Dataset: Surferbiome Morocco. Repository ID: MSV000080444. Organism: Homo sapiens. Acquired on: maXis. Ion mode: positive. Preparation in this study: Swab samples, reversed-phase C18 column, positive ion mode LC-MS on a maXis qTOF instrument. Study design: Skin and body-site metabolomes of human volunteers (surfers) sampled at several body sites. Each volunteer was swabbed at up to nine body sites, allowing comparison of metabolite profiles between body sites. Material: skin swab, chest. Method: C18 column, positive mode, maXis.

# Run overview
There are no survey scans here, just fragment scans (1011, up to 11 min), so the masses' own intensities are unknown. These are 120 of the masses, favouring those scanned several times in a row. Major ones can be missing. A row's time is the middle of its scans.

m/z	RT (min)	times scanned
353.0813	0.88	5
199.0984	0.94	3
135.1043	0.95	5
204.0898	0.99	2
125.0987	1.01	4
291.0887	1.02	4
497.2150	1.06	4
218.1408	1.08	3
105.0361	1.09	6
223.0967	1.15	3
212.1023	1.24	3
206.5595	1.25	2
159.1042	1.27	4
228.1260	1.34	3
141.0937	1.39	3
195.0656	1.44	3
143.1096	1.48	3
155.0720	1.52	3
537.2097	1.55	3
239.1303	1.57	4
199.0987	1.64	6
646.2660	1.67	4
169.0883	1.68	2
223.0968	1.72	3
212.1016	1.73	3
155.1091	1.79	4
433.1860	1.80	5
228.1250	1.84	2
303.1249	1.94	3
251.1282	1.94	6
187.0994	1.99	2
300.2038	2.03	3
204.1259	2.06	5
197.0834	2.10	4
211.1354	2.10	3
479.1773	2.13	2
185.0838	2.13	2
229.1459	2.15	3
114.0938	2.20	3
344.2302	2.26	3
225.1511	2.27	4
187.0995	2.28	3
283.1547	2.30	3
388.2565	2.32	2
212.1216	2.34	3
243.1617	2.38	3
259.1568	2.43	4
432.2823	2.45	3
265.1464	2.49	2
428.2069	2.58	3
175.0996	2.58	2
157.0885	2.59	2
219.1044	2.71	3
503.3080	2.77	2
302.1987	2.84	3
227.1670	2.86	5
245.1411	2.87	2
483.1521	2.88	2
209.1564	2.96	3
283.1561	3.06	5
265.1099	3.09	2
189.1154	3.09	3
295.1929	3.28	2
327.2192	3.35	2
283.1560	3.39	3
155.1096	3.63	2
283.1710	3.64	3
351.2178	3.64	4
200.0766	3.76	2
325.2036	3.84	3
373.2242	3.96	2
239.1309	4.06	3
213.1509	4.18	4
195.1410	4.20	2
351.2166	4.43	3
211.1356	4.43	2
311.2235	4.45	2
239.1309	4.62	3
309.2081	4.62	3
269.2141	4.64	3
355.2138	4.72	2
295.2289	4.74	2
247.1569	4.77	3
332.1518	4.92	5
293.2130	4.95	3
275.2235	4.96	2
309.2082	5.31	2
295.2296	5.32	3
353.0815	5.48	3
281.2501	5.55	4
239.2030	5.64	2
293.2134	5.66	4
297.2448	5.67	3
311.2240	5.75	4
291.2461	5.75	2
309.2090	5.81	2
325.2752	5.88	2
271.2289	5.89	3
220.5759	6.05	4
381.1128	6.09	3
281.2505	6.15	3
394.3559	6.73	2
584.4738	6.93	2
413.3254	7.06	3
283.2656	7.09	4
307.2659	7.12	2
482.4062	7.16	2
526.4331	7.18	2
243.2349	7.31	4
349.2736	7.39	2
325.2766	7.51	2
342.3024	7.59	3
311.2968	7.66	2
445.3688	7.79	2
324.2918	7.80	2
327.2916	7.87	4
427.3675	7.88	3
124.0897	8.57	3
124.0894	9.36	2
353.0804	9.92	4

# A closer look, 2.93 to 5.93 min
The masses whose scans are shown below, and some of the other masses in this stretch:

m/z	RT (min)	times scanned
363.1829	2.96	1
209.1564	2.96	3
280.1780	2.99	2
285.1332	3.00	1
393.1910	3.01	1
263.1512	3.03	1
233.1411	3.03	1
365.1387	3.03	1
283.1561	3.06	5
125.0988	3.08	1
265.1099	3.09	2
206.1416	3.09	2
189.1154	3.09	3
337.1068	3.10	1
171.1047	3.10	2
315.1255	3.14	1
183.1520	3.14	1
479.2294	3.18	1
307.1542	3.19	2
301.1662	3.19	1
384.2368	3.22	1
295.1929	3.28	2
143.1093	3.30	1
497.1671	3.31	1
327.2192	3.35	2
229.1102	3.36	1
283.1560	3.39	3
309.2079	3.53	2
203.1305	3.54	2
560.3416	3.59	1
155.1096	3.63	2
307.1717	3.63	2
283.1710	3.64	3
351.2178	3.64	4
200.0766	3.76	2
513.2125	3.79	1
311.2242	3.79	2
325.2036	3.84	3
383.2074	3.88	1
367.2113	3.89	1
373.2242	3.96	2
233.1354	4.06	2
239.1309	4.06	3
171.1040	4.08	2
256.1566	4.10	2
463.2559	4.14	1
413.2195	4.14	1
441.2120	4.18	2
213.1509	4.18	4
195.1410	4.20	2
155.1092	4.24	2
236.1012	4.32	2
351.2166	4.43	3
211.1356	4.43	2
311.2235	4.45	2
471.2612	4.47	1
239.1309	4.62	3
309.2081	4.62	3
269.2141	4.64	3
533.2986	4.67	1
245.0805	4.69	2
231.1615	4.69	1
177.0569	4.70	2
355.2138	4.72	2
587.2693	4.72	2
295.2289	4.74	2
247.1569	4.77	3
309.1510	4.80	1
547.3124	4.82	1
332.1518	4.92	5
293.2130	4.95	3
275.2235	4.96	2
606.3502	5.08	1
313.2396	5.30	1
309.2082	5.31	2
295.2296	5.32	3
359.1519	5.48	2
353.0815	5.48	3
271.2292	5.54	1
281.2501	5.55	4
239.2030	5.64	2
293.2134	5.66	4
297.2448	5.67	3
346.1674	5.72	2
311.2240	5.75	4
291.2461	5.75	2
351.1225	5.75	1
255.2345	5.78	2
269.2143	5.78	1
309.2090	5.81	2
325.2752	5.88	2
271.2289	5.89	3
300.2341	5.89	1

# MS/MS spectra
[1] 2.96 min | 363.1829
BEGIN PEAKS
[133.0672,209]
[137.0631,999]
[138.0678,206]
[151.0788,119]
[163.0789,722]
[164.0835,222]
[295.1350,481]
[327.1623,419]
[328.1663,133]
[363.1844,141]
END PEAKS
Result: C20H27O6+; most likely C20H26O6 as [M+H]+. No structure assigned.

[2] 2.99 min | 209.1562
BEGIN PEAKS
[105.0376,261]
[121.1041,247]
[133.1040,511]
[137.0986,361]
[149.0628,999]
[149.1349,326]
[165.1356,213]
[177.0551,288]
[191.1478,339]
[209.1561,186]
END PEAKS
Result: Best ion formula, uncertain: C13H21O2+.

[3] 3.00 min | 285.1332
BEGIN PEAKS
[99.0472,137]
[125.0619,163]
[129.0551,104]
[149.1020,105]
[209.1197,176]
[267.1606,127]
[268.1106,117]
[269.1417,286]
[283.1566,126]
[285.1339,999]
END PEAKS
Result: The ion is C12H22NaO6+. This ion alone may not settle the call.

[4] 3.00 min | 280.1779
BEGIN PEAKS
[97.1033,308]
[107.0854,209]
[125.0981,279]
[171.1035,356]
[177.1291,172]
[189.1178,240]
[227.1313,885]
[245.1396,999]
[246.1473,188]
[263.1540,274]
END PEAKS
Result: Best ion formula, uncertain: C12H26NO6+. Confidence 0.79.
Fragment ions: 263.1540 = C12H23O6+ (NH3 lost); 245.1396 = C12H21O5+ (H2O + NH3 lost); 227.1313 = C12H19O4+ (2 H2O + NH3 lost); 171.1035 = C9H15O3+; 125.0981 = C8H13O+; 107.0854 = C8H11+; 97.1033 = C7H13+

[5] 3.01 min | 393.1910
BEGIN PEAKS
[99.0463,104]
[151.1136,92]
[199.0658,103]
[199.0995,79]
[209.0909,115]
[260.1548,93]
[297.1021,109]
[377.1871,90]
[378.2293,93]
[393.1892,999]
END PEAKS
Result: Best ion formula, uncertain: C19H30NaO7+. This ion alone may not settle the call.

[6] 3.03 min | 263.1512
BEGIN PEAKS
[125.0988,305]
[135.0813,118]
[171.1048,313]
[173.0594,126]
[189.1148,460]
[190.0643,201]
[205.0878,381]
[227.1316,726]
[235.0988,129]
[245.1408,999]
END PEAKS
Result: Best ion formula, uncertain: C12H23O6+. This ion alone may not settle the call. Confidence 0.76.
Fragment ions: 245.1408 = C12H21O5+ (H2O lost); 227.1316 = C12H19O4+ (2 H2O lost); 189.1148 = C9H17O4+ (C3H6O2 lost); 171.1048 = C9H15O3+ (C3H8O3 lost); 135.0813 = C9H11O+; 125.0988 = C8H13O+

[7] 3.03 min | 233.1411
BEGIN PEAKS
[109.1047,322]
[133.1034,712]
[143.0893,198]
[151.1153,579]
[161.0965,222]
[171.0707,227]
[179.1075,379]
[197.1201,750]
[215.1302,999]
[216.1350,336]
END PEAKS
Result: The ion is C11H21O5+. A better scan would help confirm this. Some main peaks are unassigned, so the spectrum may be mixed.

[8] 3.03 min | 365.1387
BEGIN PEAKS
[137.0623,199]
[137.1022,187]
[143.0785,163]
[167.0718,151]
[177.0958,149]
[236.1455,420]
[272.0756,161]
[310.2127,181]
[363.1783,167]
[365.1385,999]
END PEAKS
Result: Best ion formula, uncertain: C20H22NaO5+. This ion alone may not settle the call. Some main peaks are unassigned, so the spectrum may be mixed.

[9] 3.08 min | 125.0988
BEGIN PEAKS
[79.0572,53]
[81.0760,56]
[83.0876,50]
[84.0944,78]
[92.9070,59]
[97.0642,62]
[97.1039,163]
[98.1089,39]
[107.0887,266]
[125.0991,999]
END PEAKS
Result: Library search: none. No formula scored well. Mass differences fit H2O to 107.0887, CO to 97.1039, C2H2O to 83.0876, C2H6O to 79.0572. Small ions: 83.0876 C6H11+.

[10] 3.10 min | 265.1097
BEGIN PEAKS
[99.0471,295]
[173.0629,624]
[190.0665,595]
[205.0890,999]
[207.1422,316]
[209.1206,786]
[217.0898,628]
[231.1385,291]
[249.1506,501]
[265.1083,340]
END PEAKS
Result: Best ion formula, uncertain: C14H17O5+. A better scan would help confirm this.

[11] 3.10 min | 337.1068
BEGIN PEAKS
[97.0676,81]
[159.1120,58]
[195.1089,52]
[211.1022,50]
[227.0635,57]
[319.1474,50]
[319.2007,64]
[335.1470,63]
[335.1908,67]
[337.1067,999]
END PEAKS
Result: Best ion formula, uncertain: C18H18NaO5+. A better scan would help confirm this.

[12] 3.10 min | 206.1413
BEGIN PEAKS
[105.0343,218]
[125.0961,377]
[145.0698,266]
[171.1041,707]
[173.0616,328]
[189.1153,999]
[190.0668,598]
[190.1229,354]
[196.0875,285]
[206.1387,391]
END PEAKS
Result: The ion is C9H20NO4+. A better scan would help confirm this.

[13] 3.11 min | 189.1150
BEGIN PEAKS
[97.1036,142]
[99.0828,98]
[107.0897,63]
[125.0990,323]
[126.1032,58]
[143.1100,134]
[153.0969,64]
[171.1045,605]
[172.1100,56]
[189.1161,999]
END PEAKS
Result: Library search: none. No formula scored well. Mass differences fit H2O to 171.1045, CH2O2 to 143.1100, CH2O2 + H2O to 125.0990. Small ions: 99.0828 C6H11O+, 97.1036 C7H13+.

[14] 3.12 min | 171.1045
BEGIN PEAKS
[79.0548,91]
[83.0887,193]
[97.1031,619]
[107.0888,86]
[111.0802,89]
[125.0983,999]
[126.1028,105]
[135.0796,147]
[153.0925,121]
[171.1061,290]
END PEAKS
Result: The ion is C9H15O3+. A better scan would help confirm this. Confidence 0.96.
Fragment ions: 153.0925 = C9H13O2+ (H2O lost); 125.0983 = C8H13O+ (CH2O2 lost); 111.0802 = C7H11O+ (C2H4O2 lost); 97.1031 = C7H13+ (C2H2O3 lost); 79.0548 = C6H7+ (C3H8O3 lost)
Candidates for C9H14O3 [M+H]+, with the chance of each: 3-butyl-3-methyloxolane-2,5-dione, CCCCC1(C)CC(=O)OC1=O: 5%; 3,3,4,4-tetramethyloxane-2,6-dione, CC1(C)CC(=O)OC(=O)C1(C)C: 4%; 3-methyl-3-propyloxane-2,6-dione, CCCC1(C)CCC(=O)OC1=O: 3%; something else: 88%

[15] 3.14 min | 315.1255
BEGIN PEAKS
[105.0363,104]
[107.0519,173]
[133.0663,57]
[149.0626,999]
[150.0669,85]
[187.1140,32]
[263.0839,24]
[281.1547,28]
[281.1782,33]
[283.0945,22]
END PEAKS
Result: [M+H]+ of C18H18O5; best candidate, uncertain: Diethylene glycol dibenzoate, O=C(OCCOCCOC(=O)c1ccccc1)c1ccccc1. A better scan would help confirm this. Confidence 0.50.
Fragment ions: 149.0626 = C9H9O2+; 133.0663 = C9H9O+
Candidates for C18H18O5 [M+H]+, with the chance of each: Diethylene glycol dibenzoate, O=C(OCCOCCOC(=O)c1ccccc1)c1ccccc1: 50%; something else: 50%

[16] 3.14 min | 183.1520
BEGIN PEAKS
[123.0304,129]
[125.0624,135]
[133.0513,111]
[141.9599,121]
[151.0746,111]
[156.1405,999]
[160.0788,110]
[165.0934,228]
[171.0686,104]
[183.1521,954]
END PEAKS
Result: The ion is C10H19N2O+. A better scan would help confirm this.

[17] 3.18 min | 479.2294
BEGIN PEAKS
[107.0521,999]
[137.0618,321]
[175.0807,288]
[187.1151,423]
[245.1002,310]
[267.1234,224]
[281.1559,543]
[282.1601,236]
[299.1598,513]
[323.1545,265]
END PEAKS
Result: Best ion formula, uncertain: C25H35O9+.

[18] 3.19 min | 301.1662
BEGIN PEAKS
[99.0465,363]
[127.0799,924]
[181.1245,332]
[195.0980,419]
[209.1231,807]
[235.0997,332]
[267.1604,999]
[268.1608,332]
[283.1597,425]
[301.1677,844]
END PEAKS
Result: Best ion formula, uncertain: C15H25O6+. This ion alone may not settle the call. Some main peaks are unassigned, so the spectrum may be mixed.

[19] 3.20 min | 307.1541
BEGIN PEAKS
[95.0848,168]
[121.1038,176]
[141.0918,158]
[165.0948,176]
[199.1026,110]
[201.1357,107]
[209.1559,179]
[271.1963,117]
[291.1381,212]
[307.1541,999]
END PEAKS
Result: Best ion formula, uncertain: C15H24NaO5+. This ion alone may not settle the call.

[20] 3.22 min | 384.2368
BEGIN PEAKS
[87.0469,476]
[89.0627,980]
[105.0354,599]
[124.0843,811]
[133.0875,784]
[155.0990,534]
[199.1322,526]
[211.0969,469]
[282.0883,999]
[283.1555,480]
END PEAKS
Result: Best ion formula, uncertain: C18H35NNaO6+. This ion alone may not settle the call.

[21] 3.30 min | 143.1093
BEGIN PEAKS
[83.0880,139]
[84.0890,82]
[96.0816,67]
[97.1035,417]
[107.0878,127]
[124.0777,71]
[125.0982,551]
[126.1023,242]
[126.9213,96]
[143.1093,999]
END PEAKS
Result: C8H15O2+; most likely C8H14O2 as [M+H]+. No structure assigned. Confidence 0.94.
Fragment ions: 143.1093 = precursor; 125.0982 = C8H13O+ (H2O lost); 107.0878 = C8H11+ (2 H2O lost); 97.1035 = C7H13+ (CH2O2 lost); 83.0880 = C6H11+ (C2H4O2 lost)
Candidates for C8H14O2 [M+H]+, with the chance of each: CCCC1CCCC(=O)O1: 20%; gamma-Octanolactone, CCCCC1CCC(=O)O1: 12%; something else: 68%

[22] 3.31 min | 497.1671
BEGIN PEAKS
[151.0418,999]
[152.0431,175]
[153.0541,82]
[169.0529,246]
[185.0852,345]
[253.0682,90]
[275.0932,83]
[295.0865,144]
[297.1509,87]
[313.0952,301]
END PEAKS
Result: C23H29O12+; most likely C23H28O12 as [M+H]+. No structure assigned. Confidence 0.95. Likely class: Tannins.
Fragment ions: 313.0952 = C14H17O8+; 297.1509 = C19H21O3+; 295.0865 = C14H15O7+; 275.0932 = C15H15O5+; 151.0418 = C8H7O3+
Candidates for C23H28O12 [M+H]+, with the chance of each: COc1cc(C(=O)OCC2OC(Oc3cc(OC)c(OC)c(OC)c3)C(O)C(O)C2O)ccc1O: 44%; something else: 56%

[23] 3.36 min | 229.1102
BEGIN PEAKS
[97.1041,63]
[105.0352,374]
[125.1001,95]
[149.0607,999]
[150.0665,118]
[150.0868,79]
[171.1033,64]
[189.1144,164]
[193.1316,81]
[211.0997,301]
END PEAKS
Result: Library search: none. Candidate ion formulas, none certain: C11H17O5+ 0.58; C12H13N4O+ 0.34. Top candidate: [M+H]+ of C11H16O5. Assuming C11H17O5+: peaks explained: 211.0997 C11H15O4+, 171.1033 C9H15O3+, 149.0607 C9H9O2+, 105.0352 C7H5O+. Mass differences fit H2O to 211.0997.

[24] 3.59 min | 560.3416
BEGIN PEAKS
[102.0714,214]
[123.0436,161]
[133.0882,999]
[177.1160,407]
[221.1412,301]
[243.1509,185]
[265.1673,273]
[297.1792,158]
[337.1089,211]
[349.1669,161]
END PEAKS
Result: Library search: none. No formula scored well.

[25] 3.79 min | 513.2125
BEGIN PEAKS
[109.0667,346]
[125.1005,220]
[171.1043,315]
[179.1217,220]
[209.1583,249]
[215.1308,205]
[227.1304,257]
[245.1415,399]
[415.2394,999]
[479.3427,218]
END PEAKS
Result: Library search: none. No formula scored well. Mass differences fit H3PO4 to 415.2394.

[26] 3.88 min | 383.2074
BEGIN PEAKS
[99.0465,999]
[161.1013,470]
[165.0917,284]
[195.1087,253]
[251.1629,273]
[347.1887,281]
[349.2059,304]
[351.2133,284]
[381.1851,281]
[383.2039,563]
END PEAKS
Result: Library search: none. No formula scored well. Mass differences fit 2 H2O to 347.1887, C5H8O4 to 251.1629. Small ions: 99.0465 C5H7O2+.

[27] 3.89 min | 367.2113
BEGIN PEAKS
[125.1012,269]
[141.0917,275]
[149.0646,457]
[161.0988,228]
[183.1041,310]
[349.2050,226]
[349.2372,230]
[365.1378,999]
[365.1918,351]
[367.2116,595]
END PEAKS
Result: Best ion formula, uncertain: C18H32NaO6+. This spectrum alone may not be enough to confirm it.

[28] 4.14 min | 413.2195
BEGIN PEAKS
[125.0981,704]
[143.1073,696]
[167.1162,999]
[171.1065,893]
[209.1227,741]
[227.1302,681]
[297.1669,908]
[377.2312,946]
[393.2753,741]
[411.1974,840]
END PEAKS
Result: Best ion formula, uncertain: C21H33O8+. This ion alone may not settle the call. Some main peaks are unassigned, so the spectrum may be mixed.

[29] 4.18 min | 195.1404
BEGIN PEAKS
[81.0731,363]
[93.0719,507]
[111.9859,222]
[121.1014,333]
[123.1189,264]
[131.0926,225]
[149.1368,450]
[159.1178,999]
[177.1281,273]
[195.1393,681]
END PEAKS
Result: The ion is C12H19O2+. Confidence 0.98.
Fragment ions: 195.1393 = precursor; 177.1281 = C12H17O+ (H2O lost); 159.1178 = C12H15+ (2 H2O lost); 123.1189 = C9H15+ (C3H4O2 lost); 121.1014 = C9H13+ (C3H6O2 lost); 93.0719 = C7H9+

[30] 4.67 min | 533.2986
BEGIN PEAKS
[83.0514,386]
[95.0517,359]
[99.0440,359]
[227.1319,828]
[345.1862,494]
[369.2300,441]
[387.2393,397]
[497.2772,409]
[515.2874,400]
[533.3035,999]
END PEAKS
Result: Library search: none. No formula scored well. Mass differences fit H2O to 515.2874, 2 H2O to 497.2772, C6H10O4 to 387.2393. Small ions: 83.0514 C5H7O+.

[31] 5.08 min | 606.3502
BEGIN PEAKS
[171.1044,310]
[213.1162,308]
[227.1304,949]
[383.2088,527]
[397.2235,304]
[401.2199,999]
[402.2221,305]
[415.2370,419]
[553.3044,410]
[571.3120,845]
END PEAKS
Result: The ion is C29H52NO12+. Confidence 0.98.
Fragment ions: 571.3120 = C29H47O11+ (H2O + NH3 lost); 553.3044 = C29H45O10+ (2 H2O + NH3 lost); 415.2370 = C21H35O8+; 401.2199 = C20H33O8+; 397.2235 = C21H33O7+; 383.2088 = C20H31O7+; 227.1304 = C12H19O4+; 171.1044 = C9H15O3+

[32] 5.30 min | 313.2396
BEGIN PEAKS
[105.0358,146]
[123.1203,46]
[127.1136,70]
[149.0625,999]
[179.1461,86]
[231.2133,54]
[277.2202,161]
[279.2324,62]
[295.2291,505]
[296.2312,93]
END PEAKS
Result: C18H33O4+; most likely C18H32O4 as [M+H]+. No structure assigned. Confidence 0.80.
Fragment ions: 295.2291 = C18H31O3+ (H2O lost); 277.2202 = C18H29O2+ (2 H2O lost); 231.2133 = C17H27+; 179.1461 = C12H19O+; 149.0625 = C9H9O2+; 127.1136 = C8H15O+; 105.0358 = C7H5O+

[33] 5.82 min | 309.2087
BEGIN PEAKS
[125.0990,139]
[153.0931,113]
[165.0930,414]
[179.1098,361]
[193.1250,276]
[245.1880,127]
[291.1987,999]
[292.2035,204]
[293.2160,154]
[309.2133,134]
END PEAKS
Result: The ion is C18H29O4+. Confidence 1.00.
Fragment ions: 291.1987 = C18H27O3+ (H2O lost); 193.1250 = C12H17O2+; 179.1098 = C11H15O2+; 165.0930 = C10H13O2+; 153.0931 = C9H13O2+

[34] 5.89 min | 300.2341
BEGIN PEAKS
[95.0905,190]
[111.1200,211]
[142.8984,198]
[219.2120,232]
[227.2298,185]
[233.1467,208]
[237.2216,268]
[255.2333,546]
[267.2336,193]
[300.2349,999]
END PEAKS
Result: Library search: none. No formula scored well.

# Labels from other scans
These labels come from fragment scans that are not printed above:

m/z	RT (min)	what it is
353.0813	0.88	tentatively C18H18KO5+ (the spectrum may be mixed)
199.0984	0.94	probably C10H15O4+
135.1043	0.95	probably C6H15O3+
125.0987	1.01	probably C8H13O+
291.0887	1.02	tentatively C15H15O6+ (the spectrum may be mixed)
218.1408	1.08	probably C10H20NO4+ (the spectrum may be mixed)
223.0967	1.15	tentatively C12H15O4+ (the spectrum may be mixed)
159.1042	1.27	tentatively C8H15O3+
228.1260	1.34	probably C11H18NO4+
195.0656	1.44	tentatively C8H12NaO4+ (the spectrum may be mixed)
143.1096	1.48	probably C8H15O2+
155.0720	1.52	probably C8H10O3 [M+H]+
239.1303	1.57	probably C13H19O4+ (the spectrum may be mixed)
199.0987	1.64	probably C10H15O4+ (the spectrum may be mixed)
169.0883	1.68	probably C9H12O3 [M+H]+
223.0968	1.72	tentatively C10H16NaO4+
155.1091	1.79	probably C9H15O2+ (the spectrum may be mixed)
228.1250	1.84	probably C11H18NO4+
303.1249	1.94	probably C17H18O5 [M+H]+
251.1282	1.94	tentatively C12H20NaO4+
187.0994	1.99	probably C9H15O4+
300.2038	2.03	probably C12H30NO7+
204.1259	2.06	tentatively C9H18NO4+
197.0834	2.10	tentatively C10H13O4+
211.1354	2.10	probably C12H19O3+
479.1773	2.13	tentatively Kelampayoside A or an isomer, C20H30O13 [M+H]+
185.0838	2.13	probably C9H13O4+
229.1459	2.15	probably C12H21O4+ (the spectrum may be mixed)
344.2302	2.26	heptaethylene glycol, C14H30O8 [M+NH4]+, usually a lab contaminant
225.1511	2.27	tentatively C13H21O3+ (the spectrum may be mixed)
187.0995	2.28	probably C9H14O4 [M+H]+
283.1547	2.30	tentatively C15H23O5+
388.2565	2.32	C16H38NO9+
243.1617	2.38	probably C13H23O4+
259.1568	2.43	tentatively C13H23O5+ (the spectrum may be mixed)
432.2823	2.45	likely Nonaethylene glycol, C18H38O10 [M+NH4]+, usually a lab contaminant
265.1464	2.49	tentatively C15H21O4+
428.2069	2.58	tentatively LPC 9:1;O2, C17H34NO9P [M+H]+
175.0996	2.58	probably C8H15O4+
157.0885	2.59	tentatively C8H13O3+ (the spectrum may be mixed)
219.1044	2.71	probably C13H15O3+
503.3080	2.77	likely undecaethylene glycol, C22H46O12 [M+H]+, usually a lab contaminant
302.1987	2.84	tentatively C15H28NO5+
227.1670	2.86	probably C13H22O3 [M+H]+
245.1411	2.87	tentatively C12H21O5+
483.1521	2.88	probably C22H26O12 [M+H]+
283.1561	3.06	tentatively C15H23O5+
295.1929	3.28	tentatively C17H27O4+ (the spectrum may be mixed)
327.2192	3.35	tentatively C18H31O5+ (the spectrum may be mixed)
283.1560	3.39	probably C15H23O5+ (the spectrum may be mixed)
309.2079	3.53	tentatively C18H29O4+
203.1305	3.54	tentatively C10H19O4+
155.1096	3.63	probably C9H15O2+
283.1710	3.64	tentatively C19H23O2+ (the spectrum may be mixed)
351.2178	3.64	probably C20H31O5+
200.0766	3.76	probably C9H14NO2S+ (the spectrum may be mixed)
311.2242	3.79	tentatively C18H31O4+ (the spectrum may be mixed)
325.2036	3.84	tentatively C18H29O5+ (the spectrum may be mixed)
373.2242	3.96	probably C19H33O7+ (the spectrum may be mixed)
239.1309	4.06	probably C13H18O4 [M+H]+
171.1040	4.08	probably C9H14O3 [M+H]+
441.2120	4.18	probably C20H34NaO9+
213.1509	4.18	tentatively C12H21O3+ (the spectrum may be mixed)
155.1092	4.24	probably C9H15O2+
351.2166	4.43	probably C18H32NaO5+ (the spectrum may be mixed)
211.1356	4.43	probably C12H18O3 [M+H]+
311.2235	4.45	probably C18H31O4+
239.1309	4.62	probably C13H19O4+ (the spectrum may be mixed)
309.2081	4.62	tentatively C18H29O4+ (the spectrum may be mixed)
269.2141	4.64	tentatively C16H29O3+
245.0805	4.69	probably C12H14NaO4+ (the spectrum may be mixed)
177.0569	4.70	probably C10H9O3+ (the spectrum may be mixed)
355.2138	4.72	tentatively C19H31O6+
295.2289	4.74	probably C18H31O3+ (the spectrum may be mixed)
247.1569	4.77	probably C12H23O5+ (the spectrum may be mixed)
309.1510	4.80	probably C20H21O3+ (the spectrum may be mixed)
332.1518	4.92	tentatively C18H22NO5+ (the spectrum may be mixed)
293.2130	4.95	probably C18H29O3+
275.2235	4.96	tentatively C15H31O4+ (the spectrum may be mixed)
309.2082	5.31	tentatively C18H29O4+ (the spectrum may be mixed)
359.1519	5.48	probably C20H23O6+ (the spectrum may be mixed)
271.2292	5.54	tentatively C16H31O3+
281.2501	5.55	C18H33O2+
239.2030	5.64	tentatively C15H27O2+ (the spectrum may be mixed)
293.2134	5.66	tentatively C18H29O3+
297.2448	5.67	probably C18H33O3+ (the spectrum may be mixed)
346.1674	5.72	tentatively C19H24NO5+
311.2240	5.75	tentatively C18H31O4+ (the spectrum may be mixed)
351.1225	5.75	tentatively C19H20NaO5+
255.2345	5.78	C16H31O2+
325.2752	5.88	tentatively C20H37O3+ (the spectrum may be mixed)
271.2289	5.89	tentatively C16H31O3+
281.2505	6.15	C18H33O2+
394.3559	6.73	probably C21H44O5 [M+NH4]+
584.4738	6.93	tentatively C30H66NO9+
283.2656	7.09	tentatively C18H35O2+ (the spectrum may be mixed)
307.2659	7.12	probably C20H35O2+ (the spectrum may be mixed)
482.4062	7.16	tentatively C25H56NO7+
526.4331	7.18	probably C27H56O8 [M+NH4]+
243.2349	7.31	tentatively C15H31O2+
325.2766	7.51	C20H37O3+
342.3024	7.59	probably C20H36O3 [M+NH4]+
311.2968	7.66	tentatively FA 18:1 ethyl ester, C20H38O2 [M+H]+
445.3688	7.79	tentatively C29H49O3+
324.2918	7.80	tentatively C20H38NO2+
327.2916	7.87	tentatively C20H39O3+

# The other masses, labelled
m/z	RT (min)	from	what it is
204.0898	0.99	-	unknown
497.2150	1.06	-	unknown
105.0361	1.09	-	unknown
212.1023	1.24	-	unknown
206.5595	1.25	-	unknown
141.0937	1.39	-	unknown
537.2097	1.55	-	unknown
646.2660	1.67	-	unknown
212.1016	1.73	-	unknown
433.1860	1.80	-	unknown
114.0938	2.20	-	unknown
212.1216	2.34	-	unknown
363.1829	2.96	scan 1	probably C20H26O6 [M+H]+
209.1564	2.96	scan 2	tentatively C13H21O2+
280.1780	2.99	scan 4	tentatively C12H26NO6+
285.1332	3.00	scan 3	probably C12H22NaO6+
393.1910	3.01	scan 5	tentatively C19H30NaO7+
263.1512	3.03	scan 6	tentatively C12H23O6+
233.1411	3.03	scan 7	probably C11H21O5+ (the spectrum may be mixed)
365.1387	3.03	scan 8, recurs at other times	tentatively C20H22NaO5+ (the spectrum may be mixed) (perhaps background, or a peak's tail)
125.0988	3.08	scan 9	unknown
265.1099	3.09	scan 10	tentatively C14H17O5+
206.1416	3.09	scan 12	probably C9H20NO4+
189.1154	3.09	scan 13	unknown
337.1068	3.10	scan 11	tentatively C18H18NaO5+
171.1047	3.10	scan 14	probably C9H15O3+
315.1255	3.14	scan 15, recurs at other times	tentatively Diethylene glycol dibenzoate, C18H18O5 [M+H]+, usually a lab contaminant (perhaps background, or a peak's tail)
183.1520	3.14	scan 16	probably C10H19N2O+
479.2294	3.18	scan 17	tentatively C25H35O9+
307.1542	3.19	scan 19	tentatively C15H24NaO5+
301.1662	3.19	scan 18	tentatively C15H25O6+ (the spectrum may be mixed)
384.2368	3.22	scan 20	tentatively C18H35NNaO6+
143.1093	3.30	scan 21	probably C8H14O2 [M+H]+
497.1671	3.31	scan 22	probably C23H28O12 [M+H]+
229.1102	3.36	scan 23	unknown
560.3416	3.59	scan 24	unknown
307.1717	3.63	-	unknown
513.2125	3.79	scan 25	unknown
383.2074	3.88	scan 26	unknown
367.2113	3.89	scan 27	tentatively C18H32NaO6+
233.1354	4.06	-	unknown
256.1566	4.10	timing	probably [M+NH4]+ of the molecule that gives 239.1309 (C13H18O4)
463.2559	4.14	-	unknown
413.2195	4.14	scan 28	tentatively C21H33O8+ (the spectrum may be mixed)
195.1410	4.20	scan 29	C12H19O2+
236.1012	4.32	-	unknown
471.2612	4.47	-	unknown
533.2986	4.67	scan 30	unknown
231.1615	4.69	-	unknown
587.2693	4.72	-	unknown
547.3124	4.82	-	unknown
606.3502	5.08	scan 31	C29H52NO12+
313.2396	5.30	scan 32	probably C18H32O4 [M+H]+
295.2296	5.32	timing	probably [M+H-H2O]+ of the molecule that gives 313.2396 (C18H32O4)
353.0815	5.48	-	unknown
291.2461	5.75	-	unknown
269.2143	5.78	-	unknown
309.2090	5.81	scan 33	C18H29O4+
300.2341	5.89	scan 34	unknown
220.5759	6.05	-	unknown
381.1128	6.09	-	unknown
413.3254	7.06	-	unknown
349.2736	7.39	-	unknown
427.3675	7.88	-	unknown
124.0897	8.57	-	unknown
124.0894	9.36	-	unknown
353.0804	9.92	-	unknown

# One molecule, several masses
- At 4.06 min, 2 masses probably come from one molecule, C13H18O4: 239.1309 [M+H]+ and 256.1566 [M+NH4]+.
- At 5.30 min, 2 masses probably come from one molecule, C18H32O4: 313.2396 [M+H]+ and 295.2296 [M+H-H2O]+.